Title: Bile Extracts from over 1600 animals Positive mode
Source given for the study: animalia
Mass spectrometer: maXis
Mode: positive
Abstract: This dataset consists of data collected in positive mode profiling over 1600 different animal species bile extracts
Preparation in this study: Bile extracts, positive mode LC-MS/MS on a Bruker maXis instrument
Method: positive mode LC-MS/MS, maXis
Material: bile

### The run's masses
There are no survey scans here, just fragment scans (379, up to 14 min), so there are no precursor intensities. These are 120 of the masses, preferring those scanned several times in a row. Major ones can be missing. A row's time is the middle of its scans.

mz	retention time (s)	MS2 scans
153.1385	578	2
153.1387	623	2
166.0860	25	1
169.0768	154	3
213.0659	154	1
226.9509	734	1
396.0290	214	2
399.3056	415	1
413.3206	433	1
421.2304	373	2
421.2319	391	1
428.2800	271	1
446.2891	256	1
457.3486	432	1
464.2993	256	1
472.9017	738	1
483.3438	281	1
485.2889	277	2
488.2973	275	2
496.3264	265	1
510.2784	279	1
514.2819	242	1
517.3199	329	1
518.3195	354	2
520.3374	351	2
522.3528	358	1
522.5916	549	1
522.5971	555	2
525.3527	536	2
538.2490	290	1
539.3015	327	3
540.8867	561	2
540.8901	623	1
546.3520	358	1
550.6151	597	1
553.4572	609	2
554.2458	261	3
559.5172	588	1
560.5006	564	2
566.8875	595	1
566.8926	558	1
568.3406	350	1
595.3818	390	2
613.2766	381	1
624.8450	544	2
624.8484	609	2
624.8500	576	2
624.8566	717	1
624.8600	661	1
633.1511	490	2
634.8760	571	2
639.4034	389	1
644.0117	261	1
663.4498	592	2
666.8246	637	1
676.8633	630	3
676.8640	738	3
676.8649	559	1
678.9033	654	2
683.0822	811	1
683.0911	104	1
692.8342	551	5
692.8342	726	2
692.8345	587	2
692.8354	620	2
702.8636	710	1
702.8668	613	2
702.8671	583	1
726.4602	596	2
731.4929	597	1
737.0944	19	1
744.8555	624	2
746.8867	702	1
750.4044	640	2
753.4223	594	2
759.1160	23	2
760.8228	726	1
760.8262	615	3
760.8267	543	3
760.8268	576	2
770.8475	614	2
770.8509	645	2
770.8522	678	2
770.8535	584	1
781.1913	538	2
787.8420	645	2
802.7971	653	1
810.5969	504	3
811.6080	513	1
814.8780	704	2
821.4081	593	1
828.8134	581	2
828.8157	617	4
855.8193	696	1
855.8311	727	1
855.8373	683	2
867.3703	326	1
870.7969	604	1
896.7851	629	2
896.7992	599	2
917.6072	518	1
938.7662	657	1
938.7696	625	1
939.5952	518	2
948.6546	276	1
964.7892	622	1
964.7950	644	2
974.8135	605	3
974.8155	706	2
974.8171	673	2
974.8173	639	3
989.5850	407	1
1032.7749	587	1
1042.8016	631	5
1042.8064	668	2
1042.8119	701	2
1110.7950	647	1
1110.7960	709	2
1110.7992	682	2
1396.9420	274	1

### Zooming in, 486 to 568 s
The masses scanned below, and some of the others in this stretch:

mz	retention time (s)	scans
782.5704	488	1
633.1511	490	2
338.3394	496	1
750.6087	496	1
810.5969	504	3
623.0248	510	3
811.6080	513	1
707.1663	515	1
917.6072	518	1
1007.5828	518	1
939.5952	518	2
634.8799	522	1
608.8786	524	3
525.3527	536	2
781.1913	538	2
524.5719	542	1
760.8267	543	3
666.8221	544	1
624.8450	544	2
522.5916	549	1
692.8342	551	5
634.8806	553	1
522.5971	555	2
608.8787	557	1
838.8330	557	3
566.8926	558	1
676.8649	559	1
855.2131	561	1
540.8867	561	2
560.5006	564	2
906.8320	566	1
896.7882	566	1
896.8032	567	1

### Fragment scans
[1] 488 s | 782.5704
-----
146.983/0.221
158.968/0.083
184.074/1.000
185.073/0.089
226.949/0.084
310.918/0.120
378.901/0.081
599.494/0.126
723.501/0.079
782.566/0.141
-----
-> A weak lead: PC 36:4, C44H80NO8P, [M+H]+.
Annotated peaks: 782.566 precursor | 723.501 C41H72O8P+ | 158.968 CH4O7P+ | 146.983 C4H4O4P+

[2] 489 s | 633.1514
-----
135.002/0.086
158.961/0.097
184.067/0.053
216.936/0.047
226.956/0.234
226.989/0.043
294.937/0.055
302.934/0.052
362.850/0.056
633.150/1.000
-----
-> Likely siloxane background ion. A better scan would help confirm this.

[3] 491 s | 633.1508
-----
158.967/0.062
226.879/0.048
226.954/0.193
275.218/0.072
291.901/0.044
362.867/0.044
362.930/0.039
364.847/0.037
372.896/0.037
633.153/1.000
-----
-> Likely siloxane background ion. A better scan would help confirm this.

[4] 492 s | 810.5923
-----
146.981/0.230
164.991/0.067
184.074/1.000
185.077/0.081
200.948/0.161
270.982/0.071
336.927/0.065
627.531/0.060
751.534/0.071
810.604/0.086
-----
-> C46H85NO8P+; most likely C46H84NO8P as [M+H]+. No structure assigned. Likely class: Glycerophospholipids.

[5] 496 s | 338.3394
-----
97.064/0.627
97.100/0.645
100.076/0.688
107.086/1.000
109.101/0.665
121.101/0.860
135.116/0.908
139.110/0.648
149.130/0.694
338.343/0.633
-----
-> C22H44NO+; most likely C22H43NO as [M+H]+. No structure assigned. Likely class: Fatty Acyls.
Annotated peaks: 338.343 precursor | 139.110 C9H15O+ | 135.116 C10H15+ | 121.101 C9H13+ | 109.101 C8H13+ | 107.086 C8H11+ | 100.076 C5H10NO+ | 97.100 C7H13+ | 97.064 C6H9O+

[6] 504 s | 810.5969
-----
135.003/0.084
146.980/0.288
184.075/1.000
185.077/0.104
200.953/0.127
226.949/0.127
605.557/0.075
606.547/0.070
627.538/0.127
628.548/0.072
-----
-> Probably PC 38:4, C46H84NO8P, as [M+H]+.
Annotated peaks: 627.538 C41H71O4+ | 606.547 C38H72NO4+ | 605.557 C36H78O4P+

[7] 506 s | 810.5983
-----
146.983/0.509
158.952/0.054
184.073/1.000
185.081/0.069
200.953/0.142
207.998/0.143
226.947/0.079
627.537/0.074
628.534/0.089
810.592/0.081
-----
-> C46H85NO8P+; most likely C46H84NO8P as [M+H]+. No structure assigned. Likely class: Glycerophospholipids.
Annotated peaks: 810.592 precursor | 627.537 C41H71O4+ | 185.081 C9H13O4+ | 184.073 C5H15NO4P+ | 146.983 C4H4O4P+

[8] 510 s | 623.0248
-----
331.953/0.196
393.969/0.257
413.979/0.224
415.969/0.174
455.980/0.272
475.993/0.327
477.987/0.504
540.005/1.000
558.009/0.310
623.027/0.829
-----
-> Likely inorganic or metal-containing ion. A better scan would help confirm this.

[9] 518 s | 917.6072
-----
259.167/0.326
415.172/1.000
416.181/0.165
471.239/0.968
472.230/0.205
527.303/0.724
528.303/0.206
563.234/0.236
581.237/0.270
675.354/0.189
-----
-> [M+H]+ of C56H84O10; best candidate, uncertain: CC(C)(C)c1cc(CCC(=O)OCC(CO)(COC(=O)CCc2cc(C(C)(C)C)c(O)c(C(C)(C)C)c2)COC(=O)CCc2cc(C(C)(C)C)c(O)c(C(C)(C)C)c2)cc(C(C)(C)C)c1O.
Candidates for C56H84O10 [M+H]+, with the chance of each: CC(C)(C)c1cc(CCC(=O)OCC(CO)(COC(=O)CCc2cc(C(C)(C)C)c(O)c(C(C)(C)C)c2)COC(=O)CCc2cc(C(C)(C)C)c(O)c(C(C)(C)C)c2)cc(C(C)(C)C)c1O, p=0.69 | other, p=0.31
Annotated peaks: 675.354 C40H51O9+ | 581.237 C32H37O10+ | 527.303 C31H43O7+ | 471.239 C27H35O7+ | 259.167 C17H23O2+

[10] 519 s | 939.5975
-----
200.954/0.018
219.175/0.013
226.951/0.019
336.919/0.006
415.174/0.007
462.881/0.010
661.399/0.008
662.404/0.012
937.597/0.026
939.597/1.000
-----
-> Elutes with scan 9, and together they fit one molecule, C56H84O10, as [M+H]+ there and [M+Na]+ here. Going by this scan only: Ion formula probably C51H88O13P+. A better scan would help confirm this.

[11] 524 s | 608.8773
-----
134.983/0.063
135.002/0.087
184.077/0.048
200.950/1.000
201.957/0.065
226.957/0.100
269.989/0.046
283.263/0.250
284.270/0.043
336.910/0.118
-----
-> Likely inorganic or metal-containing ion. A better scan would help confirm this.

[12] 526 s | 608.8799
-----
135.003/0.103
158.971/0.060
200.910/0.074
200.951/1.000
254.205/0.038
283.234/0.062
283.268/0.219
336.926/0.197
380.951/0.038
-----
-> Likely inorganic or metal-containing ion.

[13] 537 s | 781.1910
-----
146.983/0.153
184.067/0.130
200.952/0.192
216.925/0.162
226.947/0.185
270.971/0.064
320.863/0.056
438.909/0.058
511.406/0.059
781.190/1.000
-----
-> Likely siloxane background ion. A better scan would help confirm this.

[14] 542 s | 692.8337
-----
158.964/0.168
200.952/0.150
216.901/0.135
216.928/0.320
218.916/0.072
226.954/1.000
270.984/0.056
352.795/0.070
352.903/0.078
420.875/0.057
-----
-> Likely inorganic or metal-containing ion.

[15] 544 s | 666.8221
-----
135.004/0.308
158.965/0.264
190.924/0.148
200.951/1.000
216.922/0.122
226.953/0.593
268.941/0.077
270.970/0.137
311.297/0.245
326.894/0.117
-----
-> Likely inorganic or metal-containing ion.

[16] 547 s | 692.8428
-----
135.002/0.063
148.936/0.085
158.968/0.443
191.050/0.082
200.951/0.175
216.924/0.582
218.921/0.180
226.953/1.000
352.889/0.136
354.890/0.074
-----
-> Likely inorganic or metal-containing ion.

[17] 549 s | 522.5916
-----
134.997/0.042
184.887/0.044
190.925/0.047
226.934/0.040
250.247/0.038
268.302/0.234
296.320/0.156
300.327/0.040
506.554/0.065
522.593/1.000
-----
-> Ion formula probably C36H76N+. A better scan would help confirm this.

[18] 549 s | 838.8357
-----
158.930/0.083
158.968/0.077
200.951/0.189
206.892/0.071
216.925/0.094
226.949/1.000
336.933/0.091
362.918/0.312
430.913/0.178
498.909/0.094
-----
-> Likely salt cluster ion. A better scan would help confirm this.

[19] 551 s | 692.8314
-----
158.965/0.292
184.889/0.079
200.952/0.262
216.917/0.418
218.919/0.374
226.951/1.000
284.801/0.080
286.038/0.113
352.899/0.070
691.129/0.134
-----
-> Likely inorganic or metal-containing ion.

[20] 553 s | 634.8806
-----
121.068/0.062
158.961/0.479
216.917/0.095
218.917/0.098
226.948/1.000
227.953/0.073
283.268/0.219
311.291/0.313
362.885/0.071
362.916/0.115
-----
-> Likely salt cluster ion.

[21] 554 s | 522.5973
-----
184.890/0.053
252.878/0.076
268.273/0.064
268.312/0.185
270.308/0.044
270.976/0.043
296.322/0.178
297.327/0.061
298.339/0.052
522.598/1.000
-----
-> Ion formula probably C36H76N+. A better scan would help confirm this.

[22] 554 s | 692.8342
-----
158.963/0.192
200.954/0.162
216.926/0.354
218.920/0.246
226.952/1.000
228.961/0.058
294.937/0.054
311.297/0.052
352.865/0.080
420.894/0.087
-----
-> Likely inorganic or metal-containing ion.

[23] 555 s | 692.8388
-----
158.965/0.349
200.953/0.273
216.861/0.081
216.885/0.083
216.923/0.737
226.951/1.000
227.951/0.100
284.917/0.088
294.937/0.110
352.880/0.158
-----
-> Likely inorganic or metal-containing ion.

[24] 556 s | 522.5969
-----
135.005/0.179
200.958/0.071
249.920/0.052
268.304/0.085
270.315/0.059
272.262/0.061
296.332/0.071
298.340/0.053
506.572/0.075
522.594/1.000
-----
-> Ion formula probably C36H76N+.

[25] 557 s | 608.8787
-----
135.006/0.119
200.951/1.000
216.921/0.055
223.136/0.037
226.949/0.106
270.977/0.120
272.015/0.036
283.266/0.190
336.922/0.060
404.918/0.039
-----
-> Likely inorganic or metal-containing ion.

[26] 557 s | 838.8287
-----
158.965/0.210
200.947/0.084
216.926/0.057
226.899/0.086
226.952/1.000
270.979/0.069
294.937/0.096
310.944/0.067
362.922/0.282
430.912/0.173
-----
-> Reads as salt cluster ion (C9H8O17F12P2Na7+).

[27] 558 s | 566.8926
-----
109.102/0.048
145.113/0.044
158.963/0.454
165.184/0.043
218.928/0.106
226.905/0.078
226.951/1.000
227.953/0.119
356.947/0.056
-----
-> Likely salt cluster ion.

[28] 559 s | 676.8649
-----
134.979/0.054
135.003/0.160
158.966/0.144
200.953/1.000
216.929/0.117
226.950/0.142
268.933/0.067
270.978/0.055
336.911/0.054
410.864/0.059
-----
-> Likely inorganic or metal-containing ion.

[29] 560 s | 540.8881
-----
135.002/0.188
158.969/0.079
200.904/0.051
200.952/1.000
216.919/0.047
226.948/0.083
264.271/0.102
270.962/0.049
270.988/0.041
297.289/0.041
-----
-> Likely inorganic or metal-containing ion.

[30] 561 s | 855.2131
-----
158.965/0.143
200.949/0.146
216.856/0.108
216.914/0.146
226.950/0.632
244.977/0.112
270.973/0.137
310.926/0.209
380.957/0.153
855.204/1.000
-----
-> Ion formula probably C42H40NaO18+. A better scan would help confirm this.

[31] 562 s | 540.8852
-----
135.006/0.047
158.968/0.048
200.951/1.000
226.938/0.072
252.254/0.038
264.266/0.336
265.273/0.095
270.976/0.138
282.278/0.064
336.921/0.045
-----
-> Likely inorganic or metal-containing ion.

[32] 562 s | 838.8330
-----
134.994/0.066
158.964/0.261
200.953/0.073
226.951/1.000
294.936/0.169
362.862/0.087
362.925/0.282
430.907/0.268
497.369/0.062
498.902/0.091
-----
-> Likely salt cluster ion.

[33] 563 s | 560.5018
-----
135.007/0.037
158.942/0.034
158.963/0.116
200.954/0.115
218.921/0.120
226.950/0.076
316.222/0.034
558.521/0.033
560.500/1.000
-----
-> Likely inorganic or metal-containing ion.

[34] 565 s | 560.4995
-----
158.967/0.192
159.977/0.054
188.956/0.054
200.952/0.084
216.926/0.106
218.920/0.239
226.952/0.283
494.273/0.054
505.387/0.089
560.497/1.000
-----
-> Likely inorganic or metal-containing ion.

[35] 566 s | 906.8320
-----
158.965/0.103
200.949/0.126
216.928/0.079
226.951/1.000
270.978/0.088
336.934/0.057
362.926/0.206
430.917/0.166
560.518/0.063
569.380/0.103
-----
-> Likely salt cluster ion. A better scan would help confirm this.

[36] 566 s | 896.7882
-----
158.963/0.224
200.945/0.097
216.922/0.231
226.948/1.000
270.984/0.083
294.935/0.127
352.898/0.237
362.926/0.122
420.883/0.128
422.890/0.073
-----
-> Reads as salt cluster ion (C12H12O24ClNa14+). A better scan would help confirm this.

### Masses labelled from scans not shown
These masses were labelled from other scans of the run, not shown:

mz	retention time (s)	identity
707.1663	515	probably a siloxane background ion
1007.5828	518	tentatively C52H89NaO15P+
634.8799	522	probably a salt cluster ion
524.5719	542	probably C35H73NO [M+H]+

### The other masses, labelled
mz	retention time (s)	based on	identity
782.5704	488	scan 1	tentatively PC 36:4, C44H80NO8P [M+H]+
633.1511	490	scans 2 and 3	probably a siloxane background ion
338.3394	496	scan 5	probably C22H43NO [M+H]+
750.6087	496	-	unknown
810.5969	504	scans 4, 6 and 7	likely PC 38:4, C46H84NO8P [M+H]+
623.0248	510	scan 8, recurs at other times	probably an inorganic or metal-containing ion (perhaps background, or a peak's tail)
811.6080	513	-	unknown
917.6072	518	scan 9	tentatively CC(C)(C)c1cc(CCC(=O)OCC(CO)(COC(=O)CCc2cc(C(C)(C)C)c(O)c(C(C)(C)C)c2)COC(=O)CCc2cc(C(C)(C)C)c(O)c(C(C)(C)C)c2)cc(C(C)(C)C)c1O, C56H84O10 [M+H]+, usually a lab contaminant
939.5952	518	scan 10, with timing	tentatively C51H88O13P+, though it may just be [M+Na]+ of the molecule that gives 917.6072 (C56H84O10), usually a lab contaminant
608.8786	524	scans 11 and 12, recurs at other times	probably an inorganic or metal-containing ion (perhaps background, or a peak's tail)
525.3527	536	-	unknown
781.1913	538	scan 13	probably a siloxane background ion
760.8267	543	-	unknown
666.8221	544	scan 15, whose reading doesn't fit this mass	unknown
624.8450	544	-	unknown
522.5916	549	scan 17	tentatively C36H76N+
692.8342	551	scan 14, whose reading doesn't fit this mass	unknown
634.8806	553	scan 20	probably a salt cluster ion
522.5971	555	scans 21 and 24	tentatively C36H76N+
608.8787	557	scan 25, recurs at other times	probably an inorganic or metal-containing ion (perhaps background, or a peak's tail)
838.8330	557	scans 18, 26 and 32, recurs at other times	probably a salt cluster ion (perhaps background, or a peak's tail)
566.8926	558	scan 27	probably a salt cluster ion
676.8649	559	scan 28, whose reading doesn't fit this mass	unknown
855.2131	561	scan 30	tentatively C42H40NaO18+
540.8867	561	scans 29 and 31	probably an inorganic or metal-containing ion
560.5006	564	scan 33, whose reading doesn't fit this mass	unknown
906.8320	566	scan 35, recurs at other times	probably a salt cluster ion (perhaps background, or a peak's tail)
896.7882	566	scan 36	probably a salt cluster ion
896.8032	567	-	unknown